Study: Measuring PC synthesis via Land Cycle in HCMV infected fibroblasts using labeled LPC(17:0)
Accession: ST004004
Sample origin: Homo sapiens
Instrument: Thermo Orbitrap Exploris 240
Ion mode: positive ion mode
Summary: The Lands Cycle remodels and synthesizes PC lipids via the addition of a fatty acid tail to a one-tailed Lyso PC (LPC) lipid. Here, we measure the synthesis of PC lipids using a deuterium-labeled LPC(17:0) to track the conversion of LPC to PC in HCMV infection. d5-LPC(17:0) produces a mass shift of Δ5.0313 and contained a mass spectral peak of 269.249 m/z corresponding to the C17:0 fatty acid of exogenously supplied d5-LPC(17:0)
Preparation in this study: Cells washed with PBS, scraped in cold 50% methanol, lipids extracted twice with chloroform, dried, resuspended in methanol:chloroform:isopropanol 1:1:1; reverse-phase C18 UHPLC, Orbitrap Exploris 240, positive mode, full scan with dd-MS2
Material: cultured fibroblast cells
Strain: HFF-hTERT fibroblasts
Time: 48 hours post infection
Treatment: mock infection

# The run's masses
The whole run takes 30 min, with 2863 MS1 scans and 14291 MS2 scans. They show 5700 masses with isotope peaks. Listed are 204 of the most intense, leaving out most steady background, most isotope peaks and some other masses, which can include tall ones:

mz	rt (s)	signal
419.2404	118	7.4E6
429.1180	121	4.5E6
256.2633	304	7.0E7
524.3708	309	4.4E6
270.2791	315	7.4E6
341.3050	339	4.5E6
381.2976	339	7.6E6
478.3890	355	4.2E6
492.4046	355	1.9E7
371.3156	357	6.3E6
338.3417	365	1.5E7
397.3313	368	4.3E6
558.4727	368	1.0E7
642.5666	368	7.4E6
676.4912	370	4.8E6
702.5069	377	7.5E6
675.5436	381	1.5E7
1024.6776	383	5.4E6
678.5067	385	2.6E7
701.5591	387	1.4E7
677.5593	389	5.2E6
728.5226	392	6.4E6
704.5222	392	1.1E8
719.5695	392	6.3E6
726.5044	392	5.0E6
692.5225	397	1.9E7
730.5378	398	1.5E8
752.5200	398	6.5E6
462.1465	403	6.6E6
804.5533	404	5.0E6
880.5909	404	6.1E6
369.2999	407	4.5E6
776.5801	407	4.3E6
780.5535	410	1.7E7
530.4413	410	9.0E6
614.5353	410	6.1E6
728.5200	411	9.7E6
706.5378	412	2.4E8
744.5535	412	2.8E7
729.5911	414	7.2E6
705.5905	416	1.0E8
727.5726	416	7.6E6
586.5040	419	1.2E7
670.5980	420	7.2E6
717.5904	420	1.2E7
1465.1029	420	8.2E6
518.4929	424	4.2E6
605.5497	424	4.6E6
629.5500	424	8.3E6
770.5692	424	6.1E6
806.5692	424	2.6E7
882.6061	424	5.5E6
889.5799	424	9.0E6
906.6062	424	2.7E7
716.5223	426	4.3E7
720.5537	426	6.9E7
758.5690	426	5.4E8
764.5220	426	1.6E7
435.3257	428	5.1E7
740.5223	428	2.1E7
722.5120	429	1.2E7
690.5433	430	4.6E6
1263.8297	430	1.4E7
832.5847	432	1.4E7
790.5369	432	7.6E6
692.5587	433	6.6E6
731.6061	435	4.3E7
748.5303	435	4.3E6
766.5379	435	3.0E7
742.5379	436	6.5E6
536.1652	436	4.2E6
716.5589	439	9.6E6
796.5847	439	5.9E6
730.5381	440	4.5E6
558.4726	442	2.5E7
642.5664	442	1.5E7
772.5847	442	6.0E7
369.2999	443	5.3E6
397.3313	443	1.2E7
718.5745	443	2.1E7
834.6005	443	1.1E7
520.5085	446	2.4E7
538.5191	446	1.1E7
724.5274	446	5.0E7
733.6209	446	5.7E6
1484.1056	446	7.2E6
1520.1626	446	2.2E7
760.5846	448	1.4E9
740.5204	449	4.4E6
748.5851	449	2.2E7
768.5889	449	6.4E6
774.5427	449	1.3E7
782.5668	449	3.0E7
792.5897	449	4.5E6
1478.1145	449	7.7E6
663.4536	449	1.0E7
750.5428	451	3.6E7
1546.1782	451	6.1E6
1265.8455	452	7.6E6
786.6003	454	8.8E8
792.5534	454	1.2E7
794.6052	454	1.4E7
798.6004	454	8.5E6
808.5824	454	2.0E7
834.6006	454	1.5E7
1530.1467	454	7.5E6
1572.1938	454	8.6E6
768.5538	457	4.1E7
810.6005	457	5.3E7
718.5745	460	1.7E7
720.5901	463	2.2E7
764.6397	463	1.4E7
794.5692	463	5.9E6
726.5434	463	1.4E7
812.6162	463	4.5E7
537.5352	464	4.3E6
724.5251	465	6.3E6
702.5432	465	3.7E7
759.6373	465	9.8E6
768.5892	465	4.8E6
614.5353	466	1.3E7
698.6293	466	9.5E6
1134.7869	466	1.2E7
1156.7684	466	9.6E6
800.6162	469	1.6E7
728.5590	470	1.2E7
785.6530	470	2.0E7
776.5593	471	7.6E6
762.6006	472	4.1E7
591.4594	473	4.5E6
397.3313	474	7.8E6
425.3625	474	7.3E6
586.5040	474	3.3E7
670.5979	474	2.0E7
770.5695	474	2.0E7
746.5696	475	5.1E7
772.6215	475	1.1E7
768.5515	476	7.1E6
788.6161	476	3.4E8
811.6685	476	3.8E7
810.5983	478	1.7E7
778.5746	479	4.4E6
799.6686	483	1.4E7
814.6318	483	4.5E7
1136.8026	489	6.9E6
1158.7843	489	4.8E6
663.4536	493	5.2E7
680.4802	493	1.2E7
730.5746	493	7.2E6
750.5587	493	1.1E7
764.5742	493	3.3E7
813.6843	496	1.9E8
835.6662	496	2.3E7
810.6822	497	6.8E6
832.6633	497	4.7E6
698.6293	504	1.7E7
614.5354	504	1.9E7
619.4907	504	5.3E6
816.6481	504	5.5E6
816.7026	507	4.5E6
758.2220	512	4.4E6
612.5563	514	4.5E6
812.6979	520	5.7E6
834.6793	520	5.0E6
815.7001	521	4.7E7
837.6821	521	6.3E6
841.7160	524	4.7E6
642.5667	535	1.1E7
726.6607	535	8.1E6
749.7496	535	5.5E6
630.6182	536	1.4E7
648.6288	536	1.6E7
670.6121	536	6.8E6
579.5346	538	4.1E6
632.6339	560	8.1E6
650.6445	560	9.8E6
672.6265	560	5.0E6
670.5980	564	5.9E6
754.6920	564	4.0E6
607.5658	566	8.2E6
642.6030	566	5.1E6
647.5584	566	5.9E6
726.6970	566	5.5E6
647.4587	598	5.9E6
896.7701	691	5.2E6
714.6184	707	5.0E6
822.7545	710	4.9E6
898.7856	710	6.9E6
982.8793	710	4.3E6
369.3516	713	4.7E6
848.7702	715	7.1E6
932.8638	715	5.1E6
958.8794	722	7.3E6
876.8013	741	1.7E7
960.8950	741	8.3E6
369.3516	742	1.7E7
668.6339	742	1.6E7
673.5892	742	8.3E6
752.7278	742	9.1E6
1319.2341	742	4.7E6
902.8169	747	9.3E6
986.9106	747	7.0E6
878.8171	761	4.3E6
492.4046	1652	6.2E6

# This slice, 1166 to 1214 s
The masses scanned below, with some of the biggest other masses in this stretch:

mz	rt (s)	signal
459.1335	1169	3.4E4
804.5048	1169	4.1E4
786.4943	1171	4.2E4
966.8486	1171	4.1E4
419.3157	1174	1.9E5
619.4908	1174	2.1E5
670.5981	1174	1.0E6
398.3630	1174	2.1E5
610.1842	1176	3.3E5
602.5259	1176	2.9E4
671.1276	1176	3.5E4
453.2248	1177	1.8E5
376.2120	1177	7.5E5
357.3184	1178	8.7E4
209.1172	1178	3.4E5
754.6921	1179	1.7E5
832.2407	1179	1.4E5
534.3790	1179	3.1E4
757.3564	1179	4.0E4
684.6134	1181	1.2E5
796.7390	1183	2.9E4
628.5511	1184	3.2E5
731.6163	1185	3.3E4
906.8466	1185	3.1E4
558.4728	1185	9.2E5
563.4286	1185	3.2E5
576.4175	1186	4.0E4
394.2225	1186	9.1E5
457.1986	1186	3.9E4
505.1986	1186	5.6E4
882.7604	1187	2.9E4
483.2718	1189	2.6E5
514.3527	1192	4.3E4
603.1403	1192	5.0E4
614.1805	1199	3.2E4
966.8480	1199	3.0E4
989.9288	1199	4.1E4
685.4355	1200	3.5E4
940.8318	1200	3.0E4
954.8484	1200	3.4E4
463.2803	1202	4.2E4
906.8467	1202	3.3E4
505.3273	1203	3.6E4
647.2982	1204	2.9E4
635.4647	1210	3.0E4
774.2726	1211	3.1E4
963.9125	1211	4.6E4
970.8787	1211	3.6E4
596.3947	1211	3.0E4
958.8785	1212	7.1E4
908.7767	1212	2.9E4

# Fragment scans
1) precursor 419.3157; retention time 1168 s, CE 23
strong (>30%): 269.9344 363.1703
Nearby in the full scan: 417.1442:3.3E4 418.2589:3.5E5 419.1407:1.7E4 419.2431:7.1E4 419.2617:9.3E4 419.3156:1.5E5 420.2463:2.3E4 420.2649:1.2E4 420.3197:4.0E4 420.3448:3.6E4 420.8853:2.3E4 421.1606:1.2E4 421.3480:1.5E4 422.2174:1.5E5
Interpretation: Ion formula probably C26H43O4+. This scan alone may not settle the call. The spectrum may be mixed.

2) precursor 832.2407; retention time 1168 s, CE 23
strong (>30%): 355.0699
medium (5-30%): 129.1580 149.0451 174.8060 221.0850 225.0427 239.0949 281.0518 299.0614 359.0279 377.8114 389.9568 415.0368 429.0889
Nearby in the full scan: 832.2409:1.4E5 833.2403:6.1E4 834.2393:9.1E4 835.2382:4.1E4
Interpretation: Reads as siloxane background ion. (p = 0.95)

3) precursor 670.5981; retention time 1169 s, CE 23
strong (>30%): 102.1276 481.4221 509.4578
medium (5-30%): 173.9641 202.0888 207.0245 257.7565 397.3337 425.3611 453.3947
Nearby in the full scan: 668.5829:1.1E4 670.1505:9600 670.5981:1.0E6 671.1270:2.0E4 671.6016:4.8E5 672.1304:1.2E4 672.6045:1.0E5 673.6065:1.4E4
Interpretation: Composition C40H80NO6+; not identified further.

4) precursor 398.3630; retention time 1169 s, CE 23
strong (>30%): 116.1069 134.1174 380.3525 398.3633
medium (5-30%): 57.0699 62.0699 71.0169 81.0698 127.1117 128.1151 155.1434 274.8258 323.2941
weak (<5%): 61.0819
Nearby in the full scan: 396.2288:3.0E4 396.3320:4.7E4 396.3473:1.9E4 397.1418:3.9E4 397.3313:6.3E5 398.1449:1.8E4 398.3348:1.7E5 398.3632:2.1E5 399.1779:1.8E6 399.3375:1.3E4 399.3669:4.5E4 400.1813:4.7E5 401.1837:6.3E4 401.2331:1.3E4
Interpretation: Tentatively the lipid FA 18:1 amide of diisopropanolamine (C24H47NO3, [M+H]+). (p = 0.61).
Assigned peaks:
- 398.3633 = precursor
- 380.3525 = C24H46NO2+
- 323.2941 = C21H39O2+
- 155.1434 = C10H19O+
- 134.1174 = C6H16NO2+
- 127.1117 = C8H15O+
- 116.1069 = C6H14NO+
- 81.0698 = C6H9+
- 57.0699 = C4H9+

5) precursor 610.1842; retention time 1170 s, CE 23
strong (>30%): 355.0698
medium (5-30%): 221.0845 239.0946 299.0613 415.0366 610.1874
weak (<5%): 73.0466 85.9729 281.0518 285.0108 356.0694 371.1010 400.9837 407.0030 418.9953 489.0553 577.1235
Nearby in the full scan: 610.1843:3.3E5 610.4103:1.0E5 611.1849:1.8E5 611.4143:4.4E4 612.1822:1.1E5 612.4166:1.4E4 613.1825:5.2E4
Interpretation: Reads as siloxane background ion. (p = 0.95)

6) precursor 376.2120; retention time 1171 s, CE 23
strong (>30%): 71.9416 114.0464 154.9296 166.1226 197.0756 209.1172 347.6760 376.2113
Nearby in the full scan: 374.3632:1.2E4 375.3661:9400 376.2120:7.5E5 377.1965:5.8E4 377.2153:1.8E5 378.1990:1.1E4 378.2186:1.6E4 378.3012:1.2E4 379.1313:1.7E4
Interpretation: Composition C21H30NO5+; not identified further. This scan alone may not settle the call. (p = 0.97).
Assigned peaks:
- 376.2113 = precursor
- 209.1172 = C12H17O3+
- 166.1226 = C10H16NO+
- 114.0464 = C9H6+•

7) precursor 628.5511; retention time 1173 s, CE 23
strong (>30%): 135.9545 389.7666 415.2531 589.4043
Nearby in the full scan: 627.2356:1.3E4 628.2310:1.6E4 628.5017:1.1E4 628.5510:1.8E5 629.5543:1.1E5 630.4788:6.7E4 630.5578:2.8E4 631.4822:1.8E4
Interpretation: Ion formula probably C37H74NO6+. This scan alone may not settle the call. Much of the strong signal is not assigned to this ion.

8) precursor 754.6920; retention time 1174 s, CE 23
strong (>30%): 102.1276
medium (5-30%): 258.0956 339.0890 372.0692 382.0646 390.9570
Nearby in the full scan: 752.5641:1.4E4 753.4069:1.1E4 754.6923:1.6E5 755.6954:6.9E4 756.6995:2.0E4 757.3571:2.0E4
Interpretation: Ion formula probably C46H92NO6+. (p = 0.74)

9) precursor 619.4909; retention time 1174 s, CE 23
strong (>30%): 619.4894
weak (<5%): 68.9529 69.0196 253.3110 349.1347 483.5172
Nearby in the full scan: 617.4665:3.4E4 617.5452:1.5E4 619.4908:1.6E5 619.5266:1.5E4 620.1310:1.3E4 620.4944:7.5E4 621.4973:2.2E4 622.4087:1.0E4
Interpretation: Ion formula probably C36H68NaO6+. Another ion of the same compound would help confirm this.

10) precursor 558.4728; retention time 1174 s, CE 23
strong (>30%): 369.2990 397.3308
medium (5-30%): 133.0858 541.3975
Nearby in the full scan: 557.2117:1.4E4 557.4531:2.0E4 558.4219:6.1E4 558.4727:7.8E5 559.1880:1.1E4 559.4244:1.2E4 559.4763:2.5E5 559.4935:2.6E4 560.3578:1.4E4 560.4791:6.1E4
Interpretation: Ion formula probably C32H64NO6+.
Assigned peaks:
- 397.3308 = C24H45O4+
- 369.2990 = C22H41O4+

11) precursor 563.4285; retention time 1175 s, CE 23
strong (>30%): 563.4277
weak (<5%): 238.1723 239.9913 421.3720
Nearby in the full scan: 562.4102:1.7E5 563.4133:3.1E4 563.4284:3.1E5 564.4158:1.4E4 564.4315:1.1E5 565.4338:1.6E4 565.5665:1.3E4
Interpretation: Ion formula probably C32H60NaO6+. This scan alone may not settle the call.

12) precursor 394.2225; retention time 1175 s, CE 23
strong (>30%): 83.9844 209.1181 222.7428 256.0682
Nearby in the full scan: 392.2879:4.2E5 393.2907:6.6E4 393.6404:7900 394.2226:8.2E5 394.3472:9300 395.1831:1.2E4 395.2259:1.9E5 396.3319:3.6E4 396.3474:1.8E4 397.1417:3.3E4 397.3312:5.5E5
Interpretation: Ion formula probably C21H32NO6+. Another ion of the same compound would help confirm this. (p = 0.80).
Assigned peaks:
- 209.1181 = C12H17O3+
- 83.9844 = C3O3+•

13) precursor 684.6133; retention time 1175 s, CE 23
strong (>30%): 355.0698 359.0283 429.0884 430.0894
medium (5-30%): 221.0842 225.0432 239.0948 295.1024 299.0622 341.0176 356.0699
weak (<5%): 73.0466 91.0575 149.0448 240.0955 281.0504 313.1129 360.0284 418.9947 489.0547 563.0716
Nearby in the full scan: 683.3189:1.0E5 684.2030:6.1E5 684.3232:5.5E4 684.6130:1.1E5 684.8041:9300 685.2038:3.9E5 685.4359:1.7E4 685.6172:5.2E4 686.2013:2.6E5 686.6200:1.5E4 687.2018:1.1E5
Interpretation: Reads as siloxane background ion. (p = 0.95) The spectrum may be mixed.

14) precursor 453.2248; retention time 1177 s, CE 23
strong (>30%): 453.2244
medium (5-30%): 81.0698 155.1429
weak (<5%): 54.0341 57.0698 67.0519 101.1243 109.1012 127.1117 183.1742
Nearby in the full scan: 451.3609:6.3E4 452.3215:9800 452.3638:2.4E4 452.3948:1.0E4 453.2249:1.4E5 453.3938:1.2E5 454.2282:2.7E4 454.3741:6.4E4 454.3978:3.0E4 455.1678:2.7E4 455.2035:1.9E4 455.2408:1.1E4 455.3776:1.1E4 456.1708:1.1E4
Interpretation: Ion formula probably C25H34NaO6+. Another ion of the same compound would help confirm this. (p = 0.73).
Assigned peaks:
- 453.2244 = precursor
- 183.1742 = C12H23O+
- 155.1429 = C10H19O+
- 127.1117 = C8H15O+
- 109.1012 = C8H13+
- 81.0698 = C6H9+
- 57.0698 = C4H9+

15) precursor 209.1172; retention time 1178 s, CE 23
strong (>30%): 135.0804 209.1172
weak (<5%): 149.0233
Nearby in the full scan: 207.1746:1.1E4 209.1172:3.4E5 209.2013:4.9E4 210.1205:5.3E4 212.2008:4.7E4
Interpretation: Likely formula C12H16O3 ([M+H]+, ion C12H17O3+). (p = 0.84).
Assigned peaks:
- 209.1172 = precursor
- 135.0804 = C9H11O+

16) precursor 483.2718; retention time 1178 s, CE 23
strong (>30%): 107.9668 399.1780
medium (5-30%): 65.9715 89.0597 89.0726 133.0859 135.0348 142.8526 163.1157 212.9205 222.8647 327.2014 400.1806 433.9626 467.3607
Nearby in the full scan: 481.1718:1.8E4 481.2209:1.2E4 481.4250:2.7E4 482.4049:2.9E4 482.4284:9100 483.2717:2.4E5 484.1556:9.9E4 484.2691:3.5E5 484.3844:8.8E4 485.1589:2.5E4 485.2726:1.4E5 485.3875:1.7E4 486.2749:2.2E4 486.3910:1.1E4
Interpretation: Formula: undetermined. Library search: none.

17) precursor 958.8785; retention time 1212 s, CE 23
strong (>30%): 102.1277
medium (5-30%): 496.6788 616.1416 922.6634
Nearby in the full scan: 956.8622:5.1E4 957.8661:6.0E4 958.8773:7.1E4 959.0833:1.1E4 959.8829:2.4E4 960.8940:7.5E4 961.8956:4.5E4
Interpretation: Ion formula probably C61H116NO6+. This scan alone may not settle the call. (p = 0.72)

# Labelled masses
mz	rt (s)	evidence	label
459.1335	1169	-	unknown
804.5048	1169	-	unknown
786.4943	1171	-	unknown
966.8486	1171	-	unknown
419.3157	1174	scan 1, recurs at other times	tentatively C26H43O4+ (the spectrum may be mixed) (perhaps background, or a peak's tail)
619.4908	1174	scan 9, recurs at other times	tentatively C36H68NaO6+ (perhaps background, or a peak's tail)
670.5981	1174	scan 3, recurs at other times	probably C40H80NO6+ (perhaps background, or a peak's tail)
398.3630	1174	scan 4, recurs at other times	tentatively FA 18:1 amide of diisopropanolamine, C24H47NO3 [M+H]+, usually a lab contaminant (perhaps background, or a peak's tail)
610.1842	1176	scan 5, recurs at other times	probably a siloxane background ion (perhaps background, or a peak's tail)
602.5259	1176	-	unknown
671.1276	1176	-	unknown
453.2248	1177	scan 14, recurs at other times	tentatively C25H34NaO6+ (perhaps background, or a peak's tail)
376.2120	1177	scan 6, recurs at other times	probably C21H30NO5+ (perhaps background, or a peak's tail)
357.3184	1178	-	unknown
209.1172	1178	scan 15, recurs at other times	probably C12H16O3 [M+H]+ (perhaps background, or a peak's tail)
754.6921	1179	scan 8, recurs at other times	tentatively C46H92NO6+ (perhaps background, or a peak's tail)
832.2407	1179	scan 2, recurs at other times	probably a siloxane background ion (perhaps background, or a peak's tail)
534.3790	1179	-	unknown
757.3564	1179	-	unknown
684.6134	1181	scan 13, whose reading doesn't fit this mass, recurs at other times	unknown (perhaps background, or a peak's tail)
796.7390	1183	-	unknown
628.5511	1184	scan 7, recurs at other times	tentatively C37H74NO6+ (the spectrum may be mixed) (perhaps background, or a peak's tail)
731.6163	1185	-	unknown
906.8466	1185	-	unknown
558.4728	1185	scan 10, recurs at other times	tentatively C32H64NO6+ (perhaps background, or a peak's tail)
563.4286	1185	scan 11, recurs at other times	tentatively C32H60NaO6+ (perhaps background, or a peak's tail)
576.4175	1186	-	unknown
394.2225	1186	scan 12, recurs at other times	tentatively C21H32NO6+ (perhaps background, or a peak's tail)
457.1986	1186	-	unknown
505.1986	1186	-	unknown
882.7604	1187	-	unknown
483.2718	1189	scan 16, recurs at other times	unknown (perhaps background, or a peak's tail)
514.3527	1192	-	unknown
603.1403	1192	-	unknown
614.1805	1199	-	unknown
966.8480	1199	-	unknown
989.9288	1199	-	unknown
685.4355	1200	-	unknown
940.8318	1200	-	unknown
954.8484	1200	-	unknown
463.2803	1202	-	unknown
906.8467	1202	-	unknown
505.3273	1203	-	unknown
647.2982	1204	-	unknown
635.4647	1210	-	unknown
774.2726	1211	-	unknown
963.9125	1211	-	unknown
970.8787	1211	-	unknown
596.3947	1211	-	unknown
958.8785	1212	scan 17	tentatively C61H116NO6+
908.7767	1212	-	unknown